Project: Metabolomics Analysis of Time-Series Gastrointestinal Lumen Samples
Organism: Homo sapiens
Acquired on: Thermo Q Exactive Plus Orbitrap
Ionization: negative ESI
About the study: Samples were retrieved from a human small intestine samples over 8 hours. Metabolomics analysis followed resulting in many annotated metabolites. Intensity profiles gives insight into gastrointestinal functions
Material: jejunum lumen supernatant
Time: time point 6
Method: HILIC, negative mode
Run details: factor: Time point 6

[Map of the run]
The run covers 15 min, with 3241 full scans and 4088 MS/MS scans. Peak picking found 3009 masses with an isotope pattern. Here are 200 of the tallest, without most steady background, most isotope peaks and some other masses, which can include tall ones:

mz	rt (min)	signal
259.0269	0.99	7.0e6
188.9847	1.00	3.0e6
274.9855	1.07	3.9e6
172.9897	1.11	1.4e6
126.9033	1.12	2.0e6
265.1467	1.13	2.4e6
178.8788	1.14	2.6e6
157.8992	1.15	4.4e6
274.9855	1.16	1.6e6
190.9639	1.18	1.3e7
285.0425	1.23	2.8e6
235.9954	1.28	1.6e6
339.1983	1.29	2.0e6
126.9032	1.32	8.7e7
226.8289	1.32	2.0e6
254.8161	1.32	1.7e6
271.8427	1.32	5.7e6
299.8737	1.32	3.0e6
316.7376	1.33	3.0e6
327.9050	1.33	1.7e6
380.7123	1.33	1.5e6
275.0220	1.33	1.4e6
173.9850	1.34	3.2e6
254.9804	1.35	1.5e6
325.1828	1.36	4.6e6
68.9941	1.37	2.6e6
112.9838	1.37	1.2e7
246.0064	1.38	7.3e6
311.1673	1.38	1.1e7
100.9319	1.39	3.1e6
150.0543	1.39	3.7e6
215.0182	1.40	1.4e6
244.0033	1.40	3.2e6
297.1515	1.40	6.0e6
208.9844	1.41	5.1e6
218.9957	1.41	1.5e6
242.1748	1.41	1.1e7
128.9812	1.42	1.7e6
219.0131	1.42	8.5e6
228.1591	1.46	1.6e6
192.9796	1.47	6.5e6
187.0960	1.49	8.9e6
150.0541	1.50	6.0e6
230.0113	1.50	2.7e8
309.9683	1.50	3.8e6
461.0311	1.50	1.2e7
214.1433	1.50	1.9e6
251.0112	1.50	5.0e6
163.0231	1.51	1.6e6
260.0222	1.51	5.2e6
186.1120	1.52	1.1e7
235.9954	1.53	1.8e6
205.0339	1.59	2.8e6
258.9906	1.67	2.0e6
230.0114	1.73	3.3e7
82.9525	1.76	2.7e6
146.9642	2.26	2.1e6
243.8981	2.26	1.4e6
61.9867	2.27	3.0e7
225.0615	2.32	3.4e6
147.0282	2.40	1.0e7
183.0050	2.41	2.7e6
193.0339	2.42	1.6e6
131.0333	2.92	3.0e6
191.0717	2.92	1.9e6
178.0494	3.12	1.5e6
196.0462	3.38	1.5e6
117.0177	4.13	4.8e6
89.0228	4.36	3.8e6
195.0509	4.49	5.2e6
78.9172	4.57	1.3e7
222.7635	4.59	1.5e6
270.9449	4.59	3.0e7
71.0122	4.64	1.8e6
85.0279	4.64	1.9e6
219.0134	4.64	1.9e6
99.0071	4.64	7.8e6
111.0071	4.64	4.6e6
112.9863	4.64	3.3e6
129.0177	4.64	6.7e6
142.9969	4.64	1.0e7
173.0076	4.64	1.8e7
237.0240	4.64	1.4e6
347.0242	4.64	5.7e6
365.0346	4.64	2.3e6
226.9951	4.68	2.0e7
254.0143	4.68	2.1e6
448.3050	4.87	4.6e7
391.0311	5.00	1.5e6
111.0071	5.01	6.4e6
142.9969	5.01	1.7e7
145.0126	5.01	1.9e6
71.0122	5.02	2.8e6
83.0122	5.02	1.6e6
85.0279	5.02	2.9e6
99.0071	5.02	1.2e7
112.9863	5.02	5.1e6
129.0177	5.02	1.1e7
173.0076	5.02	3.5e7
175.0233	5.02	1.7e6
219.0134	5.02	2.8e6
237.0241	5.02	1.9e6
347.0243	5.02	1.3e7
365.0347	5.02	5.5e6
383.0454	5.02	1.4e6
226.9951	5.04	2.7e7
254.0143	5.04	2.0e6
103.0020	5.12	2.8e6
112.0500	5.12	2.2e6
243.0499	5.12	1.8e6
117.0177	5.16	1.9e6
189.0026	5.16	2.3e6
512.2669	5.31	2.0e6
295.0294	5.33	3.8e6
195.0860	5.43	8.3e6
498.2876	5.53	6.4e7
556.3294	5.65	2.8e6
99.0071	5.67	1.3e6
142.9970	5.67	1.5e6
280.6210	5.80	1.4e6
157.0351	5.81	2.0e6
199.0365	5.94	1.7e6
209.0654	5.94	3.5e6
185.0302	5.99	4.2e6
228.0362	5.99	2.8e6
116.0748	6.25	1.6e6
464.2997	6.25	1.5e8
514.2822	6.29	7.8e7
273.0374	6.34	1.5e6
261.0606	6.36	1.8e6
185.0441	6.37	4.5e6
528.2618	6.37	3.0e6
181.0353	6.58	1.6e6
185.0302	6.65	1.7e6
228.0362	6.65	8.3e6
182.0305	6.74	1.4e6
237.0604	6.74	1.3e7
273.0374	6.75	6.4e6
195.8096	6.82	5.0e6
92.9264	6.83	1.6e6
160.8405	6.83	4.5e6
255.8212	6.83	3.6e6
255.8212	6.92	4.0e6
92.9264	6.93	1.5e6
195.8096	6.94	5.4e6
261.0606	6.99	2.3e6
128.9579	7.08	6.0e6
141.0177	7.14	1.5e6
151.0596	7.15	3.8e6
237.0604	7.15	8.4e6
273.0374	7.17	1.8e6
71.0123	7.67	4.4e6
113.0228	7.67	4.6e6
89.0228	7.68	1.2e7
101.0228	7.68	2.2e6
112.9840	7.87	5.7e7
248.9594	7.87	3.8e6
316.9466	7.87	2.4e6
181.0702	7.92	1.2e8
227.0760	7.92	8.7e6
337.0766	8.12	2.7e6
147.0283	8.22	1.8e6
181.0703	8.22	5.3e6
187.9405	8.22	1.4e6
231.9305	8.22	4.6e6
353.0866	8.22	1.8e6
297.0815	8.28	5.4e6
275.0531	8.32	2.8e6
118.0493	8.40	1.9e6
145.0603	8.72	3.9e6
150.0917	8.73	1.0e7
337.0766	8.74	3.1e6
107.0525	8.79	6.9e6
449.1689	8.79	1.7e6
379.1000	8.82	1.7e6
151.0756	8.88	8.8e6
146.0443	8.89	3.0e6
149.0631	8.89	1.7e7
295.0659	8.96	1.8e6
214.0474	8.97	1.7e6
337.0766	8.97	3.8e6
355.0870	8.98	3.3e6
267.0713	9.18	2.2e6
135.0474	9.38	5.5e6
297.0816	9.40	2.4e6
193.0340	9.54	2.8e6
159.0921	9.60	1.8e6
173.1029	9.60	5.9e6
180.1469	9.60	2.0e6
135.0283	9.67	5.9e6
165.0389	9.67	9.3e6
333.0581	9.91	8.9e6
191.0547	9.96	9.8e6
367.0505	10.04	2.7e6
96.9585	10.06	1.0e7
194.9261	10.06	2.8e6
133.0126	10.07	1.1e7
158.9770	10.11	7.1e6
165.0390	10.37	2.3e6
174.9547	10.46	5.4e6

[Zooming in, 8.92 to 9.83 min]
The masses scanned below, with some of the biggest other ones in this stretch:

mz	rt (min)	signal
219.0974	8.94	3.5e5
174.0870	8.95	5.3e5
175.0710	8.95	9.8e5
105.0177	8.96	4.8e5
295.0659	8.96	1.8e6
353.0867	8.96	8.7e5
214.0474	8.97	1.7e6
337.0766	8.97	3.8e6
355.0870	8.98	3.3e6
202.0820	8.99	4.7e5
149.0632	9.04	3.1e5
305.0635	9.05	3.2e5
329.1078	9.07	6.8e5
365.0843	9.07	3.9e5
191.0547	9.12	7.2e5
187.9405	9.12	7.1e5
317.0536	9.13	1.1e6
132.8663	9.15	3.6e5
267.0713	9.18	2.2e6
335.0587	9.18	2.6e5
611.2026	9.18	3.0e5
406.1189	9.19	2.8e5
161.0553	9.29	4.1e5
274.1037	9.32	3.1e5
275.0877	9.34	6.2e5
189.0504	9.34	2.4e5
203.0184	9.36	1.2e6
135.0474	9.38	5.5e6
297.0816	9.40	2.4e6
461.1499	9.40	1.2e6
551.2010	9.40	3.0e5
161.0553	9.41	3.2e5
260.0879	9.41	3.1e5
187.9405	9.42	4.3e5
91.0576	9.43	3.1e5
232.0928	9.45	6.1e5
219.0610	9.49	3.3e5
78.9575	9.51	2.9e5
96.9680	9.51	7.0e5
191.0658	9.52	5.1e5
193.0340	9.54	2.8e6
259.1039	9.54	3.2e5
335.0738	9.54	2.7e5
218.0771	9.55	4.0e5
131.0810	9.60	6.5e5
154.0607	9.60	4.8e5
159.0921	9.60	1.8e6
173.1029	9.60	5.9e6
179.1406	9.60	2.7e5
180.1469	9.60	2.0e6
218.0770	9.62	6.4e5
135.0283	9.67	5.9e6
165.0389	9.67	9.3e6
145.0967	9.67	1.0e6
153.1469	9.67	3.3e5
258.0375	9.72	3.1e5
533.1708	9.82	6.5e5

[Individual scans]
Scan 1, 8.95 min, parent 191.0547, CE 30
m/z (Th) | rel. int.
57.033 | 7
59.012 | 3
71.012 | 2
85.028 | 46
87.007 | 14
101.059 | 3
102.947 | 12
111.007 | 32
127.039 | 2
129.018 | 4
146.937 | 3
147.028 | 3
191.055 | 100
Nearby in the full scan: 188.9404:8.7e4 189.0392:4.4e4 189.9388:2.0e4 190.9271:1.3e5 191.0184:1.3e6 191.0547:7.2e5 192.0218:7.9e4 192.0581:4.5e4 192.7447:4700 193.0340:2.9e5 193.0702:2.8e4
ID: Likely Quinic acid, O=C(O)C1(O)CC(O)C(O)C(O)C1 (C7H12O6, [M-H]-). Confidence 0.80. The spectrum may be mixed.
Possible structures for C7H12O6 [M-H]- (probability):
- Quinic acid, O=C(O)C1(O)CC(O)C(O)C(O)C1 (0.80)
- none of these (0.20)
Peak assignments:
- 57.033 C3H5O-
- 59.012 C2H3O2- acetate or sugar cross-ring ion
- 71.012 C3H3O2-
- 85.028 C4H5O2-
- 87.007 C3H3O3-
- 101.059 C5H9O2-
- 111.007 C5H3O3-
- 127.039 C6H7O3-
- 129.018 C5H5O4-
- 147.028 C5H7O5-
- 191.055 precursor

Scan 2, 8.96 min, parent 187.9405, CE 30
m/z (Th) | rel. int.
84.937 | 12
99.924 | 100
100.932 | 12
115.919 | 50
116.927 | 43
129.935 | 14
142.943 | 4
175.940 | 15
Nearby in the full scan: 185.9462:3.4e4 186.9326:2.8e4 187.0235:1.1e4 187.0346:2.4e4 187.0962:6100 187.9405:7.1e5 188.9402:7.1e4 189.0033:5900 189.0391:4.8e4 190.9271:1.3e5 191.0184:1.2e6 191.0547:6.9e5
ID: Likely inorganic or metal-containing ion. Confidence 0.80.

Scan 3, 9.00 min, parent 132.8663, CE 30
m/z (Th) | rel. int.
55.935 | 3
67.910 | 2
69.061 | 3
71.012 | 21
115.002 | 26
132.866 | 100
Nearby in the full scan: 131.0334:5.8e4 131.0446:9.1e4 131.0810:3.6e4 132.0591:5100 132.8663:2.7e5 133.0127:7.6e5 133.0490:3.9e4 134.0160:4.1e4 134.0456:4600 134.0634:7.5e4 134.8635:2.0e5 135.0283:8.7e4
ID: No annotation. The spectrum may be mixed.

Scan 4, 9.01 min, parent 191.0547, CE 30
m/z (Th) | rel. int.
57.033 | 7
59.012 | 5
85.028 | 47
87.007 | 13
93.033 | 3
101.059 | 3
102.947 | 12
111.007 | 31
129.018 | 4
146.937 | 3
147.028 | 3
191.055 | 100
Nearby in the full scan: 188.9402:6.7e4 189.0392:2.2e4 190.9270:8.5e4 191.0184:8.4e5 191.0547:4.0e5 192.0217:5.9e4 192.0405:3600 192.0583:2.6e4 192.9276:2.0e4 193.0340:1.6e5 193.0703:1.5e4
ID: Likely Quinic acid, O=C(O)C1(O)CC(O)C(O)C(O)C1 (C7H12O6, [M-H]-). Confidence 0.80. The spectrum may be mixed.
Possible structures for C7H12O6 [M-H]- (probability):
- Quinic acid, O=C(O)C1(O)CC(O)C(O)C(O)C1 (0.80)
- none of these (0.20)
Peak assignments:
- 57.033 C3H5O-
- 59.012 C2H3O2- acetate or sugar cross-ring ion
- 85.028 C4H5O2-
- 87.007 C3H3O3-
- 93.033 C6H5O-
- 101.059 C5H9O2-
- 111.007 C5H3O3-
- 129.018 C5H5O4-
- 147.028 C5H7O5-
- 191.055 precursor

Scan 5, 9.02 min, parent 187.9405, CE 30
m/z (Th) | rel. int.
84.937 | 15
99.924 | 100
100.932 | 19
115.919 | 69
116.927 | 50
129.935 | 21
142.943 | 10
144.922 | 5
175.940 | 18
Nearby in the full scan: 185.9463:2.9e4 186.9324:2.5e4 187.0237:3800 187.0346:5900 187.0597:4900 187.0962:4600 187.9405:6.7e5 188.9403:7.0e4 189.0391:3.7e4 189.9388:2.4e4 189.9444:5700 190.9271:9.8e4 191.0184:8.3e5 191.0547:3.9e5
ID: Likely inorganic or metal-containing ion. Confidence 0.80.

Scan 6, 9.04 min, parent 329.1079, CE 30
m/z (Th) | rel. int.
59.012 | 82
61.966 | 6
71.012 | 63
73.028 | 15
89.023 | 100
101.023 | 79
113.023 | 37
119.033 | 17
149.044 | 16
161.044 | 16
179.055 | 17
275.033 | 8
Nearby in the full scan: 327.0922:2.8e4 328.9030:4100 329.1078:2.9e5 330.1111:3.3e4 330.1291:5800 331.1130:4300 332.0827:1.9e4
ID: Likely formula C11H22O11 ([M-H]-, ion C11H21O11-). Confidence 0.83.
Possible structures for C11H22O11 [M-H]- (probability):
- OCC(O)C(OC1OC(CO)C(O)C(O)C1O)C(O)C(O)O (0.14)
- OCC1OC(OCC(O)C(O)C(O)C(O)O)C(O)C(O)C1O (0.04)
- OCC(O)C(O)C(O)C(O)OC1OC(CO)C(O)C(O)C1O (in silico) (0.04)
- none of these (0.78)
Peak assignments:
- 59.012 C2H3O2-
- 71.012 C3H3O2-
- 73.028 C3H5O2-
- 89.023 C3H5O3-
- 101.023 C4H5O3-
- 113.023 C5H5O3-
- 119.033 C4H7O4-
- 149.044 C5H9O5-
- 161.044 C6H9O5-
- 179.055 C6H11O6-

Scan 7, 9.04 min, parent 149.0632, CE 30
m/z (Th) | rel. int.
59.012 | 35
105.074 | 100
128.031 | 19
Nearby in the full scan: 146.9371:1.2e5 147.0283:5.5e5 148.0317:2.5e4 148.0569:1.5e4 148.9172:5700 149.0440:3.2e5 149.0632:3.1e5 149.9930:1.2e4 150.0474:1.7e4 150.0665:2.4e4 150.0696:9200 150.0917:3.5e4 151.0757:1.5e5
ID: Ion formula probably C6H13O2S-. Confidence 0.50. The spectrum may be mixed.
Peak assignments:
- 59.012 C2H3O2-
- 105.074 C5H13S-

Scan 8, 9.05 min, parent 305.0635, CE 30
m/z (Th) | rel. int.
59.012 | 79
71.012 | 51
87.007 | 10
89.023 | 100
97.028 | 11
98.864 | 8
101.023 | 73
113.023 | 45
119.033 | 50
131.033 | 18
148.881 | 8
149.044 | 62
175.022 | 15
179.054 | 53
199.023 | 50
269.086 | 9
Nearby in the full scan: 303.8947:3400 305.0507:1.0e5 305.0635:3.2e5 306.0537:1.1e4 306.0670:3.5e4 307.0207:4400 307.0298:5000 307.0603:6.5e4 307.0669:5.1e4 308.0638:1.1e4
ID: Likely formula C9H18O9 ([M+Cl]-, ion C9H18ClO9-). Confidence 0.75.
Peak assignments:
- 59.012 C2H3O2-
- 71.012 C3H3O2-
- 87.007 C3H3O3-
- 89.023 C3H5O3-
- 97.028 C5H5O2-
- 101.023 C4H5O3-
- 113.023 C5H5O3-
- 119.033 C4H7O4-
- 131.033 C5H7O4-
- 149.044 C5H9O5-
- 175.022 C6H7O6-
- 179.054 C6H11O6-
- 269.086 C9H17O9-

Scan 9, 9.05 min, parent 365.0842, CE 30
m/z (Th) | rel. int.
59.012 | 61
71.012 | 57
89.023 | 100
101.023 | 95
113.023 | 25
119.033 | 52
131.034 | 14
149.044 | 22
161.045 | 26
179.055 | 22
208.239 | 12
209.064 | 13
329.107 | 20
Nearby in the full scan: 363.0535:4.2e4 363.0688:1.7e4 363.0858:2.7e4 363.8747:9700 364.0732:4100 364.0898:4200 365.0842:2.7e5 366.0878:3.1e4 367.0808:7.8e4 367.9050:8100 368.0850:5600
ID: Comes out with scan 6, and together they fit one molecule, C11H22O11, as [M-H]- there and [M+Cl]- here. That would make the ion C11H22ClO11-.
Peak assignments:
- 59.012 C2H3O2-
- 71.012 C3H3O2-
- 89.023 C3H5O3-
- 101.023 C4H5O3-
- 113.023 C5H5O3-
- 119.033 C4H7O4-
- 131.034 C5H7O4-
- 149.044 C5H9O5-
- 161.045 C6H9O5-
- 179.055 C6H11O6-
- 209.064 C7H13O7-
- 329.107 C11H21O11-

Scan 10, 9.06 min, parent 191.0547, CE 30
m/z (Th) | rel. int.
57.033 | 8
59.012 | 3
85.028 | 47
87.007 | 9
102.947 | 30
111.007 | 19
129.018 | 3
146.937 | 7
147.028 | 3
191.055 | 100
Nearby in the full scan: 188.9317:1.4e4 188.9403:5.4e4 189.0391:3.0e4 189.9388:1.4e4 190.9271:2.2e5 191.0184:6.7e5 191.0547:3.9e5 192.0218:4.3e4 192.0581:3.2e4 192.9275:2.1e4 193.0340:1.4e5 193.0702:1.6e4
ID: Likely Quinic acid, O=C(O)C1(O)CC(O)C(O)C(O)C1 (C7H12O6, [M-H]-). Confidence 0.87. Class: Organooxygen compounds. The spectrum may be mixed.
Possible structures for C7H12O6 [M-H]- (probability):
- Quinic acid, O=C(O)C1(O)CC(O)C(O)C(O)C1 (0.87)
- none of these (0.13)
Peak assignments:
- 57.033 C3H5O-
- 59.012 C2H3O2- acetate or sugar cross-ring ion
- 85.028 C4H5O2-
- 87.007 C3H3O3-
- 111.007 C5H3O3-
- 129.018 C5H5O4-
- 147.028 C5H7O5-
- 191.055 precursor

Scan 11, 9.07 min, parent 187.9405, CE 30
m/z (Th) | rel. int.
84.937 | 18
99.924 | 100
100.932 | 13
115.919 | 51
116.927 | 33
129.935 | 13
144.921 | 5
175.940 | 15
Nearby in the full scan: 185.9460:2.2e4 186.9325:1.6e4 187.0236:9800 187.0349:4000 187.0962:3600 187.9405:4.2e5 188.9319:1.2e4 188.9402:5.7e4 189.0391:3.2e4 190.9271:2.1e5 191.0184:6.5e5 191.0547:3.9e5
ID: Likely inorganic or metal-containing ion. Confidence 0.80.

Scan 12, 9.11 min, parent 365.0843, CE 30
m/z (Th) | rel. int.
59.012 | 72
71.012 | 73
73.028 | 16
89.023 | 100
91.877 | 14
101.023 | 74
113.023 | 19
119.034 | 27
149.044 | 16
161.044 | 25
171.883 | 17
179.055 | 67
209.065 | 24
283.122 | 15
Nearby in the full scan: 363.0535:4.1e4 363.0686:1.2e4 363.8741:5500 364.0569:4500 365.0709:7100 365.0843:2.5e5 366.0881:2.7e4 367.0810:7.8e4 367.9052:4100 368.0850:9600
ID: Elutes with scan 6, and the two masses fit one molecule, C11H22O11, as [M-H]- there and [M+Cl]- here. That would make the ion C11H22ClO11-.
Peak assignments:
- 59.012 C2H3O2-
- 71.012 C3H3O2-
- 73.028 C3H5O2-
- 89.023 C3H5O3-
- 101.023 C4H5O3-
- 113.023 C5H5O3-
- 119.034 C4H7O4-
- 149.044 C5H9O5-
- 161.044 C6H9O5-
- 179.055 C6H11O6-
- 209.065 C7H13O7-

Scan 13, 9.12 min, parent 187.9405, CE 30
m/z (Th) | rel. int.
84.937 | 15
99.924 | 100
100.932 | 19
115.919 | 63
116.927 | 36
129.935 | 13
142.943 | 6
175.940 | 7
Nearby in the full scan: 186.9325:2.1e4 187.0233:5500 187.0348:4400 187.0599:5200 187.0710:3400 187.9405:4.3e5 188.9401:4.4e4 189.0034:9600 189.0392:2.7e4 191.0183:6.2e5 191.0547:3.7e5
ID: Likely inorganic or metal-containing ion. Confidence 0.80.

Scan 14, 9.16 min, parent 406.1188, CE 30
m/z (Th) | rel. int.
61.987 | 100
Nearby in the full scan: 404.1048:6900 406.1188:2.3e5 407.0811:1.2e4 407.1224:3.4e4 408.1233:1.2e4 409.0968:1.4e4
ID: Candidate ion formulas, none certain: C22H20N3O3S-, score 0.23; C13H28NO9S2-, score 0.10.

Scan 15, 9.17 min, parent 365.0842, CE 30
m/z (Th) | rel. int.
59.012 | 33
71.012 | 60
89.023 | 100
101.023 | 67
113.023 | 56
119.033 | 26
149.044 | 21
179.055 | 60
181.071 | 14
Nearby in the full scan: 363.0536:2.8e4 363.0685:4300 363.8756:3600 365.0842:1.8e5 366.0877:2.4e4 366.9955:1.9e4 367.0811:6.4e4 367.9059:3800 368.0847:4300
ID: Appears at about the same time as scan 6, and the two masses fit one molecule, C11H22O11, as [M-H]- there and [M+Cl]- here. So this ion is probably C11H22ClO11-.
Peak assignments:
- 59.012 C2H3O2-
- 71.012 C3H3O2-
- 89.023 C3H5O3-
- 101.023 C4H5O3-
- 113.023 C5H5O3-
- 119.033 C4H7O4-
- 149.044 C5H9O5-
- 179.055 C6H11O6-
- 181.071 C6H13O6-

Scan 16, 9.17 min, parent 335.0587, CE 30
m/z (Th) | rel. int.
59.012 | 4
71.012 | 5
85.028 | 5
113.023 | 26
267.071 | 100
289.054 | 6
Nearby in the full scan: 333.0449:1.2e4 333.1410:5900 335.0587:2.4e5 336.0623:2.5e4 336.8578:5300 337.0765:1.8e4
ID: Candidate ion formulas, none certain: C12H15O11-, score 0.75. Under C12H15O11-: assigned ions: 289.054 C11H13O9-, 113.023 C5H5O3-, 85.028 C4H5O2-, 71.012 C3H3O2-, 59.012 C2H3O2-.

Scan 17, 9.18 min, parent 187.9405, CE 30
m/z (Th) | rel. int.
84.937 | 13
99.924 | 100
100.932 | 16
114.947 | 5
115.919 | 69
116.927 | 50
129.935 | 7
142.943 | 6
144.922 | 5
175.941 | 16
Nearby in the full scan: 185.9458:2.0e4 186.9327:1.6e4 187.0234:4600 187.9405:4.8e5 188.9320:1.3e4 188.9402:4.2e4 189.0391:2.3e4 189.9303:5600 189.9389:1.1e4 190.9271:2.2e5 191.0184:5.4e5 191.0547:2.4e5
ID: Likely inorganic or metal-containing ion. Confidence 0.80.

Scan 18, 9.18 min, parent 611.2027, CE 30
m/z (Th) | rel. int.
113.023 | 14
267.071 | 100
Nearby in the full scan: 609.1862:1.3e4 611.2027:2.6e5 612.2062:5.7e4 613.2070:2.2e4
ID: Candidate ion formulas, none certain: C27H35N2O14-, score 0.16.

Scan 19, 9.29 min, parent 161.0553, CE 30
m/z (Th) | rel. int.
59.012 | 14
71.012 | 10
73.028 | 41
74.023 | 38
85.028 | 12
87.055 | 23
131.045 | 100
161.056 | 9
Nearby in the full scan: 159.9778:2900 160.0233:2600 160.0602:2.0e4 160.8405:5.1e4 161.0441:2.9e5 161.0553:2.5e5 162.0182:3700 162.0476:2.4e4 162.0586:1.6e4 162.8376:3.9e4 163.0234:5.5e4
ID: Neutral losses: CH2O to 131.045. Low-mass fragments fit 87.055 C3H7N2O-, 74.023 C2H4NO2-, 73.028 C3H5O2-, 71.012 C3H3O2-, 59.012 C2H3O2-. Commonly read as 74.023 (glycinate), though other structures fit. The spectrum may be mixed.

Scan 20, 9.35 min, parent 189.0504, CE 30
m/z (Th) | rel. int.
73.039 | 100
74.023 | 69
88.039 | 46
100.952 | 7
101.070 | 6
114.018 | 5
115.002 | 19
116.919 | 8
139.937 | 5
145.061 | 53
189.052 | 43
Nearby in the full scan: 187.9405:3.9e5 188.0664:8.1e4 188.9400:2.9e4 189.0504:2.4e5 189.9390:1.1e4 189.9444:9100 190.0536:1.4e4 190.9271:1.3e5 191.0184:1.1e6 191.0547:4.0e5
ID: [M-H]- of C6H10N2O5; probably Glycyl-dl-aspartic acid, NCC(=O)NC(CC(=O)O)C(=O)O or a near isomer. Confidence 0.74. Class: Carboxylic acids and derivatives.
Peak assignments:
- 73.039 C2H5N2O-
- 74.023 C2H4NO2-
- 88.039 C3H6NO2-
- 101.070 C4H9N2O-
- 114.018 C4H4NO3-
- 115.002 C4H3O4-
- 145.061 C5H9N2O3-

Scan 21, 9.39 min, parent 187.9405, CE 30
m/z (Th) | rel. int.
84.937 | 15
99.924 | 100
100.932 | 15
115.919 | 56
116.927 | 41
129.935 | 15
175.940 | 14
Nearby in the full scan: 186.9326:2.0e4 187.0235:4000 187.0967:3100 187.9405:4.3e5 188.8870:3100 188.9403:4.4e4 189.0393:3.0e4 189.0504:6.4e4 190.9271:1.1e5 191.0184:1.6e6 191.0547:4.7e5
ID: Likely inorganic or metal-containing ion. Confidence 0.80.

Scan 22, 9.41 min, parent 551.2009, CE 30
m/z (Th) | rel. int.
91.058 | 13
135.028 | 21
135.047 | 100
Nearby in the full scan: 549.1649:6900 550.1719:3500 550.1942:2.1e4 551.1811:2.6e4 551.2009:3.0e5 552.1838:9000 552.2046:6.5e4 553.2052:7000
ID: Candidate ion formulas, none certain: C21H35N4O11S-, score 0.09.

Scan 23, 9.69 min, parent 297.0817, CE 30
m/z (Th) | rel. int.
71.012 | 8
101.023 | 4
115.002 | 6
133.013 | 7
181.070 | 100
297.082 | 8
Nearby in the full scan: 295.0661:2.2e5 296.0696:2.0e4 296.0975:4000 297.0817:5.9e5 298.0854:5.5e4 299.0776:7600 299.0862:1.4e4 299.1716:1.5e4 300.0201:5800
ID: Likely formula C10H18O10 ([M-H]-, ion C10H17O10-). Confidence 0.99.
Possible structures for C10H18O10 [M-H]- (probability):
- O=C(O)CC(OCC(O)C(O)C(O)C(O)CO)C(=O)O (0.25)
- O=C(O)CC(O)C(=O)OCC(O)C(O)C(O)C(O)CO (0.22)
- O=C(CC(O)C(=O)O)OCC(O)C(O)C(O)C(O)CO (0.11)
- none of these (0.42)
Peak assignments:
- 71.012 C3H3O2-
- 101.023 C4H5O3-
- 115.002 C4H3O4-
- 133.013 C4H5O5-
- 181.070 C6H13O6-
- 297.082 precursor

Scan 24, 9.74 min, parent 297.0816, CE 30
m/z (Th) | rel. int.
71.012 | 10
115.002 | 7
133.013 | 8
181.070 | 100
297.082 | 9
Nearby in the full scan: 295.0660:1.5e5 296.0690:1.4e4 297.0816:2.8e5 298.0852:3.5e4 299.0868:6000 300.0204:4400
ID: Likely formula C10H18O10 ([M-H]-, ion C10H17O10-). Confidence 0.99.
Possible structures for C10H18O10 [M-H]- (probability):
- O=C(O)CC(OCC(O)C(O)C(O)C(O)CO)C(=O)O (0.25)
- O=C(O)CC(O)C(=O)OCC(O)C(O)C(O)C(O)CO (0.22)
- O=C(CC(O)C(=O)O)OCC(O)C(O)C(O)C(O)CO (0.11)
- none of these (0.42)
Peak assignments:
- 71.012 C3H3O2-
- 115.002 C4H3O4-
- 133.013 C4H5O5-
- 181.070 C6H13O6-
- 297.082 precursor

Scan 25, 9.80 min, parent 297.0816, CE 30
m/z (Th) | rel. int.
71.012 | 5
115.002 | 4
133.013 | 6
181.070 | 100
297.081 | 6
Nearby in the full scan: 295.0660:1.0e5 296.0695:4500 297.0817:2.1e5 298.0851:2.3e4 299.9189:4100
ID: Likely formula C10H18O10 ([M-H]-, ion C10H17O10-). Confidence 0.99.
Possible structures for C10H18O10 [M-H]- (probability):
- O=C(O)CC(OCC(O)C(O)C(O)C(O)CO)C(=O)O (0.25)
- O=C(O)CC(O)C(=O)OCC(O)C(O)C(O)C(O)CO (0.22)
- O=C(CC(O)C(=O)O)OCC(O)C(O)C(O)C(O)CO (0.11)
- none of these (0.42)
Peak assignments:
- 71.012 C3H3O2-
- 115.002 C4H3O4-
- 133.013 C4H5O5-
- 181.070 C6H13O6-
- 297.081 precursor

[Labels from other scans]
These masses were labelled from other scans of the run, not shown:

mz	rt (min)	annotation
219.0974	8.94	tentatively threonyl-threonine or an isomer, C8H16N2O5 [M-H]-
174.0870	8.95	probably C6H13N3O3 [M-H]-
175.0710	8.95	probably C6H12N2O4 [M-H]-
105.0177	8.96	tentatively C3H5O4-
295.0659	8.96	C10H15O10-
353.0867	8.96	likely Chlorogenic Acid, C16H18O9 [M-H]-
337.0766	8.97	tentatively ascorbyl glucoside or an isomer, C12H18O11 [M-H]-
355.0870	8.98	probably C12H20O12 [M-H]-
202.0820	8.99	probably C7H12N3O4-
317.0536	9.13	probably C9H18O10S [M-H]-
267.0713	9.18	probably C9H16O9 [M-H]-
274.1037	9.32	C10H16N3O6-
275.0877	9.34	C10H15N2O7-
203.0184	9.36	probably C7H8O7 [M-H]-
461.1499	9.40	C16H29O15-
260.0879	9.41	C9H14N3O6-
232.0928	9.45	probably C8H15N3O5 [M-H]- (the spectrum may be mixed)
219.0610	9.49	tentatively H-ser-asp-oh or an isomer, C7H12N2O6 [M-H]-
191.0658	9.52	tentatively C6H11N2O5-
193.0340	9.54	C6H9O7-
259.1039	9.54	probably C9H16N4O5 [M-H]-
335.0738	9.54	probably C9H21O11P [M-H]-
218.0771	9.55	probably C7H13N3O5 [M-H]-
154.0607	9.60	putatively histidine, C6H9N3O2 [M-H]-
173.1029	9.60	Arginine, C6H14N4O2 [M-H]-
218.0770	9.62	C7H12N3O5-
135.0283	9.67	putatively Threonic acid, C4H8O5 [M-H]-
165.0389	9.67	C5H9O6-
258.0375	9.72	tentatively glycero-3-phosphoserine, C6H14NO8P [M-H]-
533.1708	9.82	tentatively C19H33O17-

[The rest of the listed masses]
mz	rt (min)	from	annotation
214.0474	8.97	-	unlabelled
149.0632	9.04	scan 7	tentatively C6H13O2S- (the spectrum may be mixed)
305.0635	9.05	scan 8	probably C9H18O9 [M+Cl]-
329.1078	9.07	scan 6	probably C11H22O11 [M-H]-
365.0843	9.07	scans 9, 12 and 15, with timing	probably [M+Cl]- of the molecule that gives 329.1078 (C11H22O11)
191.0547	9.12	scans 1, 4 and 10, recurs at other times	likely Quinic acid, C7H12O6 [M-H]- (the spectrum may be mixed) (perhaps background, or a peak's tail)
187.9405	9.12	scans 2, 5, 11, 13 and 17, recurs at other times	probably an inorganic or metal-containing ion (perhaps background, or a peak's tail)
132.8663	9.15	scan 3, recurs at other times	unlabelled (perhaps background, or a peak's tail)
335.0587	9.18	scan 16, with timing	probably [M-H+HCOONa]- of the molecule that gives 267.0713 (C9H16O9)
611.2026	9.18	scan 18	unlabelled
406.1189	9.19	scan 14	unlabelled
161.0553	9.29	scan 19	unlabelled
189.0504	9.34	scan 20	likely Glycyl-dl-aspartic acid or an isomer, C6H10N2O5 [M-H]-
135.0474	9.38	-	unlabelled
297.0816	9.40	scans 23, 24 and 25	probably C10H18O10 [M-H]-
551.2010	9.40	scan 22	unlabelled
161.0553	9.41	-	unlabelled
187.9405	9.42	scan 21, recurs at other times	probably an inorganic or metal-containing ion (perhaps background, or a peak's tail)
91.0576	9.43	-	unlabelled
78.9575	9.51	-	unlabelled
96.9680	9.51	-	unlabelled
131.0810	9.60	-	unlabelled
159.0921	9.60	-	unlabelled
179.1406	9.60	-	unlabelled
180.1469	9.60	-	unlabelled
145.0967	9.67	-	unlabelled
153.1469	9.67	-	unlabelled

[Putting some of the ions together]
- At 9.07 min, 2 masses probably come from one molecule, C11H22O11: 329.1078 [M-H]- and 365.0843 [M+Cl]-.
- At 9.18 min, 2 masses probably come from one molecule, C9H16O9: 267.0713 [M-H]- and 335.0587 [M-H+HCOONa]-.